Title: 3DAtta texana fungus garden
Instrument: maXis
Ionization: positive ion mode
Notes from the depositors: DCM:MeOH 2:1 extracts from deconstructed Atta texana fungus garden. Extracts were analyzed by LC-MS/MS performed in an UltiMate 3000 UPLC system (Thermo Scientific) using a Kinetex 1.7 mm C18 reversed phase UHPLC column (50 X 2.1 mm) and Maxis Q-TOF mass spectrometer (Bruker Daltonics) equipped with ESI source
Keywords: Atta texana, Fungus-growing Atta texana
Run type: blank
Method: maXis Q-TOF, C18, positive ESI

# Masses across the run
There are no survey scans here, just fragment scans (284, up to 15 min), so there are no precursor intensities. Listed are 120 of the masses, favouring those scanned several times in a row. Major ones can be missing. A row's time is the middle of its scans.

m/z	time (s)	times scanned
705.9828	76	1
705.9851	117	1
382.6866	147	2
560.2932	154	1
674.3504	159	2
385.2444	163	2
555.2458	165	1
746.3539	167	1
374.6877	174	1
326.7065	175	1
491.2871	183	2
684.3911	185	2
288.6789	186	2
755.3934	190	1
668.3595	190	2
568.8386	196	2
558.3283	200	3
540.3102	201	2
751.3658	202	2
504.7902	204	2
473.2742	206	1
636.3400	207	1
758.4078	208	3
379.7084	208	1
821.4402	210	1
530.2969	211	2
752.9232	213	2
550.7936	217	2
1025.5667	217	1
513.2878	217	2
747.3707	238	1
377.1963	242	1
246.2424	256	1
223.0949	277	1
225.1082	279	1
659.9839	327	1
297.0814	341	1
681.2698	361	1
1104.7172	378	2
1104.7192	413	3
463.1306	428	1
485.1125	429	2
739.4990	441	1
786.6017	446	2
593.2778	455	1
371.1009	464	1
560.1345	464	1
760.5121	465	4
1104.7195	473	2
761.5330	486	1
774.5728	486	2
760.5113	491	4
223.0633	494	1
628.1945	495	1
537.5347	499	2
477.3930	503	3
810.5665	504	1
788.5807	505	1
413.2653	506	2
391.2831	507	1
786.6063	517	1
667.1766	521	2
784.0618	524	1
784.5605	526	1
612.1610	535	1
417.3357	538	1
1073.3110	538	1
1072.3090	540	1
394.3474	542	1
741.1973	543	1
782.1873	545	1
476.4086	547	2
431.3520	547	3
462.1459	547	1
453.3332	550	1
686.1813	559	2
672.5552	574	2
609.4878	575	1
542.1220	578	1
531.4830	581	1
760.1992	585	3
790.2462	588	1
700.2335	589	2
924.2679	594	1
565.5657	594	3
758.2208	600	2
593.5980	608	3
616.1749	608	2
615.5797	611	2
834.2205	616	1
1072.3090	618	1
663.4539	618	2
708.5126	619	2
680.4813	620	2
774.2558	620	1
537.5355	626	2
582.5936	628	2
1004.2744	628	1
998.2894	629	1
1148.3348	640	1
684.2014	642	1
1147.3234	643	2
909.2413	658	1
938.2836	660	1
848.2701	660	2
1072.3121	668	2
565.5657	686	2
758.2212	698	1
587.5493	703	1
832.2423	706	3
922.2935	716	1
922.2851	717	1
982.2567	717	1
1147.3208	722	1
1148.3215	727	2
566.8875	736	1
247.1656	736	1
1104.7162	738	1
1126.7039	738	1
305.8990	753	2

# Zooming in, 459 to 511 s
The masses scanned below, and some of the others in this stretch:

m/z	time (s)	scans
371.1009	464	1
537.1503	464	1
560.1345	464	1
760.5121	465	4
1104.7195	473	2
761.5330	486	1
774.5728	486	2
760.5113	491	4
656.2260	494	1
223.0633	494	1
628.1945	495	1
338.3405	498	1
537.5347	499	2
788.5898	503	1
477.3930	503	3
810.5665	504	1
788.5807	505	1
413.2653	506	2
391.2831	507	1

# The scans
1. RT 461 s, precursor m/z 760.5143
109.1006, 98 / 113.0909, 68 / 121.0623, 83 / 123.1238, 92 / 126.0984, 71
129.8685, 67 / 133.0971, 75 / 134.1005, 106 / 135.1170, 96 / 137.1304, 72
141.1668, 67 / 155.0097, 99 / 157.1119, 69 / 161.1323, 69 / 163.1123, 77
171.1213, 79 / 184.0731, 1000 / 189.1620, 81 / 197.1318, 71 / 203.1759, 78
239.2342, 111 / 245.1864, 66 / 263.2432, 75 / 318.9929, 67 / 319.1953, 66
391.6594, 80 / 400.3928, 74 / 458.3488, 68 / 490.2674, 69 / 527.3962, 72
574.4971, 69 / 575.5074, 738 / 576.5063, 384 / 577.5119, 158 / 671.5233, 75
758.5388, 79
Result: PS 34:2, C40H74NO10P, [M+H]+; phosphatidylserine by its class-specific fragments.
Peaks:
- m/z 574.4971 C33H69NO4P+
- m/z 527.3962 C30H55O7+
- m/z 458.3488 C25H48NO6+
- m/z 400.3928 C28H50N+
- m/z 197.1318 C15H17+
- m/z 163.1123 C11H15O+
- m/z 161.1323 C12H17+
- m/z 155.0097 C3H8O5P+
- m/z 135.1170 C10H15+
- m/z 109.1006 C8H13+

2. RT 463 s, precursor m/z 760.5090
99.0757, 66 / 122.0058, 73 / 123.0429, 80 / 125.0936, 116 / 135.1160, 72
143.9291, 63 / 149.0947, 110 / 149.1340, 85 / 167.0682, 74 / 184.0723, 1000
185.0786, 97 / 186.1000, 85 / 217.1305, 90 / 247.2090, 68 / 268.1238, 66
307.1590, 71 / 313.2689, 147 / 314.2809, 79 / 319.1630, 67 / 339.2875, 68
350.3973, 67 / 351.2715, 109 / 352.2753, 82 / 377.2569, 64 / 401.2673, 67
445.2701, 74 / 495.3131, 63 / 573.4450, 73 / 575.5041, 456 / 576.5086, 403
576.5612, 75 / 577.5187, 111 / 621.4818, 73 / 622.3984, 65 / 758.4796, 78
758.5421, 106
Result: phosphatidylserine; PS 34:2; C40H74NO10P; [M+H]+. Only the total of carbons and double bonds is known.
Peaks:
- m/z 621.4818 C34H70O7P+
- m/z 577.5187 C37H69O4+
- m/z 576.5086 C33H71NO4P+
- m/z 575.5041 C37H67O4+
- m/z 445.2701 C23H42O6P+
- m/z 351.2715 C18H39O6+
- m/z 339.2875 C21H39O3+
- m/z 135.1160 C10H15+
- m/z 123.0429 C7H7O2+

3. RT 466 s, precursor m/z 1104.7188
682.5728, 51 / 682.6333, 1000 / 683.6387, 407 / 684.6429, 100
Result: Tentatively MIPC-D (C24), CCCCCCCCCCCCCCCCCCCCCC(O)C(O)C(=O)NC(COP(=O)(O)OC1C(O)C(O)C(O)C(O)C1OC1OC(CO)C(O)C(O)C1O)C(O)C(O)CCCCCCCCCCCCCC or a related isomer (C54H106NO19P, [M+H]+).
Candidates for C54H106NO19P [M+H]+, with the chance of each:
- MIPC-D (C24), CCCCCCCCCCCCCCCCCCCCCC(O)C(O)C(=O)NC(COP(=O)(O)OC1C(O)C(O)C(O)C(O)C1OC1OC(CO)C(O)C(O)C1O)C(O)C(O)CCCCCCCCCCCCCC 0.13
- something else 0.87
Peaks:
- m/z 682.6333 C42H84NO5+
- m/z 682.5728 C37H81NO7P+

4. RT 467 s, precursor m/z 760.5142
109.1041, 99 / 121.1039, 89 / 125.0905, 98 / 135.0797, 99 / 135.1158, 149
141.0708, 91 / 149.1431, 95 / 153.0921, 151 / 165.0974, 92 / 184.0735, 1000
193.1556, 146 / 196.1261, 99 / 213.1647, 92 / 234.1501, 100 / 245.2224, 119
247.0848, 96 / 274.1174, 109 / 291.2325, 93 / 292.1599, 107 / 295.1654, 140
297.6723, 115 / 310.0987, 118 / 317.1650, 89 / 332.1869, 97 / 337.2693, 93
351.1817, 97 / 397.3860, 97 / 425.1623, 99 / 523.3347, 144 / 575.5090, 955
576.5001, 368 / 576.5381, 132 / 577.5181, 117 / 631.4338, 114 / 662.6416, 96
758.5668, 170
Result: Probably PS 34:2, C40H74NO10P, as [M+H]+.
Peaks:
- m/z 631.4338 C34H64O8P+
- m/z 577.5181 C37H69O4+
- m/z 576.5001 C36H66NO4+
- m/z 332.1869 C19H26NO4+
- m/z 295.1654 C13H28O5P+
- m/z 291.2325 C19H31O2+
- m/z 213.1647 C16H21+
- m/z 184.0735 C5H15NO4P+
- m/z 135.1158 C10H15+
- m/z 135.0797 C9H11O+

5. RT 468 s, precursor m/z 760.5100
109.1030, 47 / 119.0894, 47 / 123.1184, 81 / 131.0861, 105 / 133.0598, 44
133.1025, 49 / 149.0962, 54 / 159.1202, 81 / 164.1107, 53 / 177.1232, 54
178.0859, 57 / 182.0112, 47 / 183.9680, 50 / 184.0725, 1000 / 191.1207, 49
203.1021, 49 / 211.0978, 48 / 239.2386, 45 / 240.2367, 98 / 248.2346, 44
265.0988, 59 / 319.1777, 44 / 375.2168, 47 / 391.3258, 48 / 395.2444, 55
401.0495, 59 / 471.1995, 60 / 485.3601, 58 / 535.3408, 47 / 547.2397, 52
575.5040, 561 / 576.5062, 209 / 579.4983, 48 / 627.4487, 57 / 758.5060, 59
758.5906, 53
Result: PS 34:2, C40H74NO10P, [M+H]+; phosphatidylserine by its class-specific fragments.
Peaks:
- m/z 579.4983 C36H67O5+
- m/z 575.5040 C37H67O4+
- m/z 535.3408 C27H52O8P+
- m/z 485.3601 C24H54O7P+
- m/z 375.2168 C22H31O5+
- m/z 265.0988 C14H18O3P+
- m/z 178.0859 C10H12NO2+
- m/z 149.0962 C10H13O+
- m/z 131.0861 C10H11+

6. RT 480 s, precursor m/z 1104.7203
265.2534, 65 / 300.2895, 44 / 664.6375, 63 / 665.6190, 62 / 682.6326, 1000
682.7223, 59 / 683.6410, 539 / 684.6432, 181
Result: Tentatively MIPC-D (C24), CCCCCCCCCCCCCCCCCCCCCC(O)C(O)C(=O)NC(COP(=O)(O)OC1C(O)C(O)C(O)C(O)C1OC1OC(CO)C(O)C(O)C1O)C(O)C(O)CCCCCCCCCCCCCC or a related isomer (C54H106NO19P, [M+H]+).
Candidates for C54H106NO19P [M+H]+, with the chance of each:
- MIPC-D (C24), CCCCCCCCCCCCCCCCCCCCCC(O)C(O)C(=O)NC(COP(=O)(O)OC1C(O)C(O)C(O)C(O)C1OC1OC(CO)C(O)C(O)C1O)C(O)C(O)CCCCCCCCCCCCCC 0.13
- something else 0.87
Peaks:
- m/z 682.7223 C48H92N+
- m/z 682.6326 C42H84NO5+
- m/z 300.2895 C18H38NO2+
- m/z 265.2534 C18H33O+

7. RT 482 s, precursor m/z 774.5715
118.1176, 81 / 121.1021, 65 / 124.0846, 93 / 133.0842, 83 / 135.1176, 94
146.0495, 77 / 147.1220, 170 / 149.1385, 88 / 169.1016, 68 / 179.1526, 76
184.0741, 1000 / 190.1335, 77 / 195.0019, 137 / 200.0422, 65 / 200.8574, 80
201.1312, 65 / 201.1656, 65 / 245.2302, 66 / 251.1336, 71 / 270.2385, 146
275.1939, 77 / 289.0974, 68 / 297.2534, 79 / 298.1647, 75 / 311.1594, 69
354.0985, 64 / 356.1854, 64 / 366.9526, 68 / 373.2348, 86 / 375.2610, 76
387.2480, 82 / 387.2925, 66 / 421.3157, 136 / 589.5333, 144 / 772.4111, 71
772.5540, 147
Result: Fragments with one fitting formula: 169.1016 C13H13+, 149.1385 C5H17N4O+, 135.1176 C10H15+.

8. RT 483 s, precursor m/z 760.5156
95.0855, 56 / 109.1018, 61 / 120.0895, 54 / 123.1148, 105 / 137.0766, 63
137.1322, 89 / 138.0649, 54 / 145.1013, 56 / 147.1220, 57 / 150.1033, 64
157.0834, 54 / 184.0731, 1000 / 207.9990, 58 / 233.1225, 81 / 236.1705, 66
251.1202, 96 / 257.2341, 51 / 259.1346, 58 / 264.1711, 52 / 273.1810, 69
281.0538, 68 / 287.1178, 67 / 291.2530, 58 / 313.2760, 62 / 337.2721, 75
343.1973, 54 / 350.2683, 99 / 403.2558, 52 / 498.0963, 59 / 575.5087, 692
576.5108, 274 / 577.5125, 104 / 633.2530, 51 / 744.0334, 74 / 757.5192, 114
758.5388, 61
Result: C40H75NO10P+; most likely C40H74NO10P as [M+H]+. No structure assigned. Likely class: Glycerophospholipids. This scan alone may not settle the call.
Peaks:
- m/z 350.2683 C21H36NO3+
- m/z 337.2721 C21H37O3+
- m/z 291.2530 C16H35O4+
- m/z 264.1711 C12H27NO3P+
- m/z 207.9990 C5H7NO6P+
- m/z 184.0731 C5H15NO4P+
- m/z 145.1013 C11H13+
- m/z 137.1322 C10H17+
- m/z 109.1018 C8H13+
- m/z 95.0855 C7H11+

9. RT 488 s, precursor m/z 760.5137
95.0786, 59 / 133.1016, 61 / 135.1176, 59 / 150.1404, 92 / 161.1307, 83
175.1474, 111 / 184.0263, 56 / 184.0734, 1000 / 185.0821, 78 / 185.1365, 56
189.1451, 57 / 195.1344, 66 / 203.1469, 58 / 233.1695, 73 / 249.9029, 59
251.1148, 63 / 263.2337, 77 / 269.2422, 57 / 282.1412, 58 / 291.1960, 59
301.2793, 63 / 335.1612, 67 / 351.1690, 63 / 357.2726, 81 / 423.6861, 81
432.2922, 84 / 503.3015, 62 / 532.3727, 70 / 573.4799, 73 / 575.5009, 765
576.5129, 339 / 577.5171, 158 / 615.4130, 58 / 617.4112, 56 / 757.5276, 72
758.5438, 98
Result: Level 3: PS 34:2 | C40H74NO10P | [M+H]+. Only the total of carbons and double bonds is known.
Peaks:
- m/z 576.5129 C33H71NO4P+
- m/z 575.5009 C37H67O4+
- m/z 532.3727 C28H55NO6P+
- m/z 432.2922 C22H42NO7+
- m/z 335.1612 C15H28O6P+
- m/z 291.1960 C18H27O3+
- m/z 175.1474 C13H19+
- m/z 135.1176 C10H15+
- m/z 133.1016 C10H13+

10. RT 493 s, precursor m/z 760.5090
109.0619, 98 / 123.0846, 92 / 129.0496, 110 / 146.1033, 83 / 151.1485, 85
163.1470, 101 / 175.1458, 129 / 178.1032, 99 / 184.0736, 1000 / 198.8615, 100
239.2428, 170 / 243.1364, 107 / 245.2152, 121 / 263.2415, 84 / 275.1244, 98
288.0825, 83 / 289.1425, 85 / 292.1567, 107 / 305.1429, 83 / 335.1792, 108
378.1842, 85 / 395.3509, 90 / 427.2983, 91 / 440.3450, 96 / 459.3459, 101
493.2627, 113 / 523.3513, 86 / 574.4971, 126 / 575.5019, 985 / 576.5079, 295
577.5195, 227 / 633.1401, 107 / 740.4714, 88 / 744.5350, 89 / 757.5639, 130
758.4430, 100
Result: [M+H]+ of PS 34:2, C40H74NO10P (rule-based lipid annotation).
Peaks:
- m/z 577.5195 C37H69O4+
- m/z 575.5019 C37H67O4+
- m/z 574.4971 C33H69NO4P+
- m/z 523.3513 C30H52O5P+
- m/z 459.3459 C29H47O4+
- m/z 427.2983 C24H44O4P+
- m/z 395.3509 C25H47O3+
- m/z 335.1792 C26H23+
- m/z 288.0825 C8H19NO8P+
- m/z 275.1244 C9H24O7P+
- m/z 163.1470 C12H19+
- m/z 151.1485 C11H19+

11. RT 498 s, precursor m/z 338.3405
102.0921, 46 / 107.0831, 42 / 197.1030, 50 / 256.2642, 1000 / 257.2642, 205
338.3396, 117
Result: C22H44NO+; most likely C22H43NO as [M+H]+. No structure assigned. This scan alone may not settle the call.
Candidates for C22H43NO [M+H]+, with the chance of each:
- N-cyclohexylhexadecanamide, CCCCCCCCCCCCCCCC(=O)NC1CCCCC1 0.47
- something else 0.53
Peaks:
- m/z 338.3396 C22H44NO+ (precursor)
- m/z 256.2642 C16H34NO+ (C6H10 lost)
- m/z 102.0921 C5H12NO+

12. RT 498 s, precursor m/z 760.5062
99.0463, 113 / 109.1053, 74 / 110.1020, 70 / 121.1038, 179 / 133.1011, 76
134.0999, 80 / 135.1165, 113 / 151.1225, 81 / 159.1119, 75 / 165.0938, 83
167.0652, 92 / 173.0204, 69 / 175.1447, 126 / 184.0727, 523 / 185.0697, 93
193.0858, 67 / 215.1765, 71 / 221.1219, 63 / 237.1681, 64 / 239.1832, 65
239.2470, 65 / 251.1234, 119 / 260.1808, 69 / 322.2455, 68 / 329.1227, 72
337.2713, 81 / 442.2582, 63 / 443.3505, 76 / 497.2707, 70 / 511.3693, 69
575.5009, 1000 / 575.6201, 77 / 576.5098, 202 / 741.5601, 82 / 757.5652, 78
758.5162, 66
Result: A weak lead: PS 34:2, C40H74NO10P, [M+H]+. This scan alone may not settle the call.
Peaks:
- m/z 576.5098 C33H71NO4P+
- m/z 575.5009 C37H67O4+
- m/z 443.3505 C29H47O3+
- m/z 442.2582 C19H41NO8P+
- m/z 337.2713 C21H37O3+
- m/z 237.1681 C11H25O5+
- m/z 193.0858 C11H13O3+
- m/z 184.0727 C5H15NO4P+
- m/z 173.0204 C3H10O6P+
- m/z 135.1165 C10H15+
- m/z 133.1011 C10H13+

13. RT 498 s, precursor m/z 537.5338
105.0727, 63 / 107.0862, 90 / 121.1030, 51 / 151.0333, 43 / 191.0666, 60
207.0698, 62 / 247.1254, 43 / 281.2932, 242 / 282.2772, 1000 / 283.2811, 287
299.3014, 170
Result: Tentatively N-[2-(hexadecanoylamino)ethyl]hexadecanamide, CCCCCCCCCCCCCCCC(=O)NCCNC(=O)CCCCCCCCCCCCCCC or a related isomer (C34H68N2O2, [M+H]+). Likely class: Fatty Acyls.
Candidates for C34H68N2O2 [M+H]+, with the chance of each:
- N-[2-(hexadecanoylamino)ethyl]hexadecanamide, CCCCCCCCCCCCCCCC(=O)NCCNC(=O)CCCCCCCCCCCCCCC 0.39
- something else 0.61
Peaks:
- m/z 282.2772 C18H36NO+
- m/z 281.2932 C18H37N2+
- m/z 107.0862 C8H11+

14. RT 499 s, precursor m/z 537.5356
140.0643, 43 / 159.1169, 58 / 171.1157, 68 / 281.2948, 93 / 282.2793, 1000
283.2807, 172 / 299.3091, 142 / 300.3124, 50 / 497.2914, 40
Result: Tentatively N-[2-(hexadecanoylamino)ethyl]hexadecanamide, CCCCCCCCCCCCCCCC(=O)NCCNC(=O)CCCCCCCCCCCCCCC or a related isomer (C34H68N2O2, [M+H]+). This scan alone may not settle the call.
Peaks:
- m/z 282.2793 C18H36NO+
- m/z 281.2948 C18H37N2+
- m/z 171.1157 C13H15+
- m/z 159.1169 C12H15+

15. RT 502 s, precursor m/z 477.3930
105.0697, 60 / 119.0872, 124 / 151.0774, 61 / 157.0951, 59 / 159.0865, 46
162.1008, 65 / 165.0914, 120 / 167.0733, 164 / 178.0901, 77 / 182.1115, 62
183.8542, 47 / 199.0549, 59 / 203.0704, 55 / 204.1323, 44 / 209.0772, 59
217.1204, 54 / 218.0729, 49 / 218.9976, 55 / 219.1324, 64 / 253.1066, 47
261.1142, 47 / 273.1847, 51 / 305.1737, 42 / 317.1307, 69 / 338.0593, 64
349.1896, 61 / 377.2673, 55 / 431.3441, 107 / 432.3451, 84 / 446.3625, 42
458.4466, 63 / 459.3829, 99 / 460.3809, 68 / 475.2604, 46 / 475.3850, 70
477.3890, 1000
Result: Precursor loses H2O to 459.3829. Fragments with one fitting formula: 105.0697 C8H9+.

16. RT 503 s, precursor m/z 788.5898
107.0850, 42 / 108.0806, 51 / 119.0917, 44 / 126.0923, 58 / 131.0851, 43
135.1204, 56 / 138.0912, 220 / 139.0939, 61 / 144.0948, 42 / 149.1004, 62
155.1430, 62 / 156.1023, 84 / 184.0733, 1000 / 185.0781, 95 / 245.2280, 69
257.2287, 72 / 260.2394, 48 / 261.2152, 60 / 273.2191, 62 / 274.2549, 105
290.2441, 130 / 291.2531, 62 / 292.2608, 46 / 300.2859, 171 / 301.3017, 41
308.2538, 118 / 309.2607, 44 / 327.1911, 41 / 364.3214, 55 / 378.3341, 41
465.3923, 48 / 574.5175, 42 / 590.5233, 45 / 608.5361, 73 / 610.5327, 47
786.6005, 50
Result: Fragments with one fitting formula: 156.1023 C8H14NO2+, 155.1430 C10H19O+, 108.0806 C7H10N+.

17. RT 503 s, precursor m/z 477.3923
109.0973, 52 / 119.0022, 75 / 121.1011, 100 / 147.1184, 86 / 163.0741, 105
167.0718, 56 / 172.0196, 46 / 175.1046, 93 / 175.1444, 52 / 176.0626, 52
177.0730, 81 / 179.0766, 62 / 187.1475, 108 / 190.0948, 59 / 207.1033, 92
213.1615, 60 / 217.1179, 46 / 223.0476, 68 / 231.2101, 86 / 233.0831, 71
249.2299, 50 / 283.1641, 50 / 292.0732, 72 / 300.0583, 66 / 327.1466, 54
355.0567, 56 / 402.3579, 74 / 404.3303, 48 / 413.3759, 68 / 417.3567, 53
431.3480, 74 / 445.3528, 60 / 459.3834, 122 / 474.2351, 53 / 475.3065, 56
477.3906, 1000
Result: Best ion formula, uncertain: C30H53O4+.

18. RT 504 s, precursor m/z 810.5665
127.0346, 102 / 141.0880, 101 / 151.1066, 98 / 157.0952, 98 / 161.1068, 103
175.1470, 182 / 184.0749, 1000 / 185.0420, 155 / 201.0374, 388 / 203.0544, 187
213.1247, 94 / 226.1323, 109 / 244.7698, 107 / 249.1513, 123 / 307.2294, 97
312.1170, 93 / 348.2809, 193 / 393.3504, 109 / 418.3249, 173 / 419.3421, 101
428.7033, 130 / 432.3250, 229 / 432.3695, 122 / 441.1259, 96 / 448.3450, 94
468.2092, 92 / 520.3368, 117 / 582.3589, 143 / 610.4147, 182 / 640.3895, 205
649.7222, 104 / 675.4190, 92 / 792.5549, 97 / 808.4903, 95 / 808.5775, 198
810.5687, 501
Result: Best ion formula, uncertain: C45H81NO9P+.
Peaks:
- m/z 810.5687 C45H81NO9P+ (precursor)
- m/z 792.5549 C45H79NO8P+ (H2O lost)
- m/z 520.3368 C26H51NO7P+
- m/z 432.3695 C24H50NO5+
- m/z 249.1513 C18H19N+•
- m/z 213.1247 C8H22O4P+
- m/z 203.0544 C8H11O6+
- m/z 184.0749 C12H10NO+
- m/z 175.1470 C13H19+

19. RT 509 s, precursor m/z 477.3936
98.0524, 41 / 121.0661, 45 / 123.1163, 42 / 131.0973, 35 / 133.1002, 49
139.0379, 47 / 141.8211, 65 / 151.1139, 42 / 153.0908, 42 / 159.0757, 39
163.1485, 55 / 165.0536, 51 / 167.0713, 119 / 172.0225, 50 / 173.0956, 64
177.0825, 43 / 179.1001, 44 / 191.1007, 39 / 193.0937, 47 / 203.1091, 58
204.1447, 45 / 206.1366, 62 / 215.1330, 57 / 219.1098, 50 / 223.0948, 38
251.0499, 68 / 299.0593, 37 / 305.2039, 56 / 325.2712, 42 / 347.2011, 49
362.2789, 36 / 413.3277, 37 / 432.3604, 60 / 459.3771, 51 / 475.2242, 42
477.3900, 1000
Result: Best ion formula, uncertain: C30H53O4+.

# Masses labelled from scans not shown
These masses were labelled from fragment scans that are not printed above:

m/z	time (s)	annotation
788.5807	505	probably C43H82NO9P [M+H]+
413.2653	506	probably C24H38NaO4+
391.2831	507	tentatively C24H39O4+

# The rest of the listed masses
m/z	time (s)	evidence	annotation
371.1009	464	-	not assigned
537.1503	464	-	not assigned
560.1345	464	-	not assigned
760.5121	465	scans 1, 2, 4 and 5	PS 34:2, C40H74NO10P [M+H]+
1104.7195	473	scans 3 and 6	tentatively MIPC-D (C24) or an isomer, C54H106NO19P [M+H]+
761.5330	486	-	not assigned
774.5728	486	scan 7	not assigned
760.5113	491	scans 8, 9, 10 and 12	PS 34:2, C40H74NO10P [M+H]+
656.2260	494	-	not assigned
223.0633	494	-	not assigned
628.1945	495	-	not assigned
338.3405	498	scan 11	probably C22H43NO [M+H]+
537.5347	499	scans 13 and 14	tentatively N-[2-(hexadecanoylamino)ethyl]hexadecanamide or an isomer, C34H68N2O2 [M+H]+, usually a lab contaminant
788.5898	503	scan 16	not assigned
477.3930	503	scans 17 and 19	tentatively C30H53O4+
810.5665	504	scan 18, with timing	tentatively C45H81NO9P+, though it may just be [M+Na]+ of the molecule that gives 788.5807 (C43H82NO9P)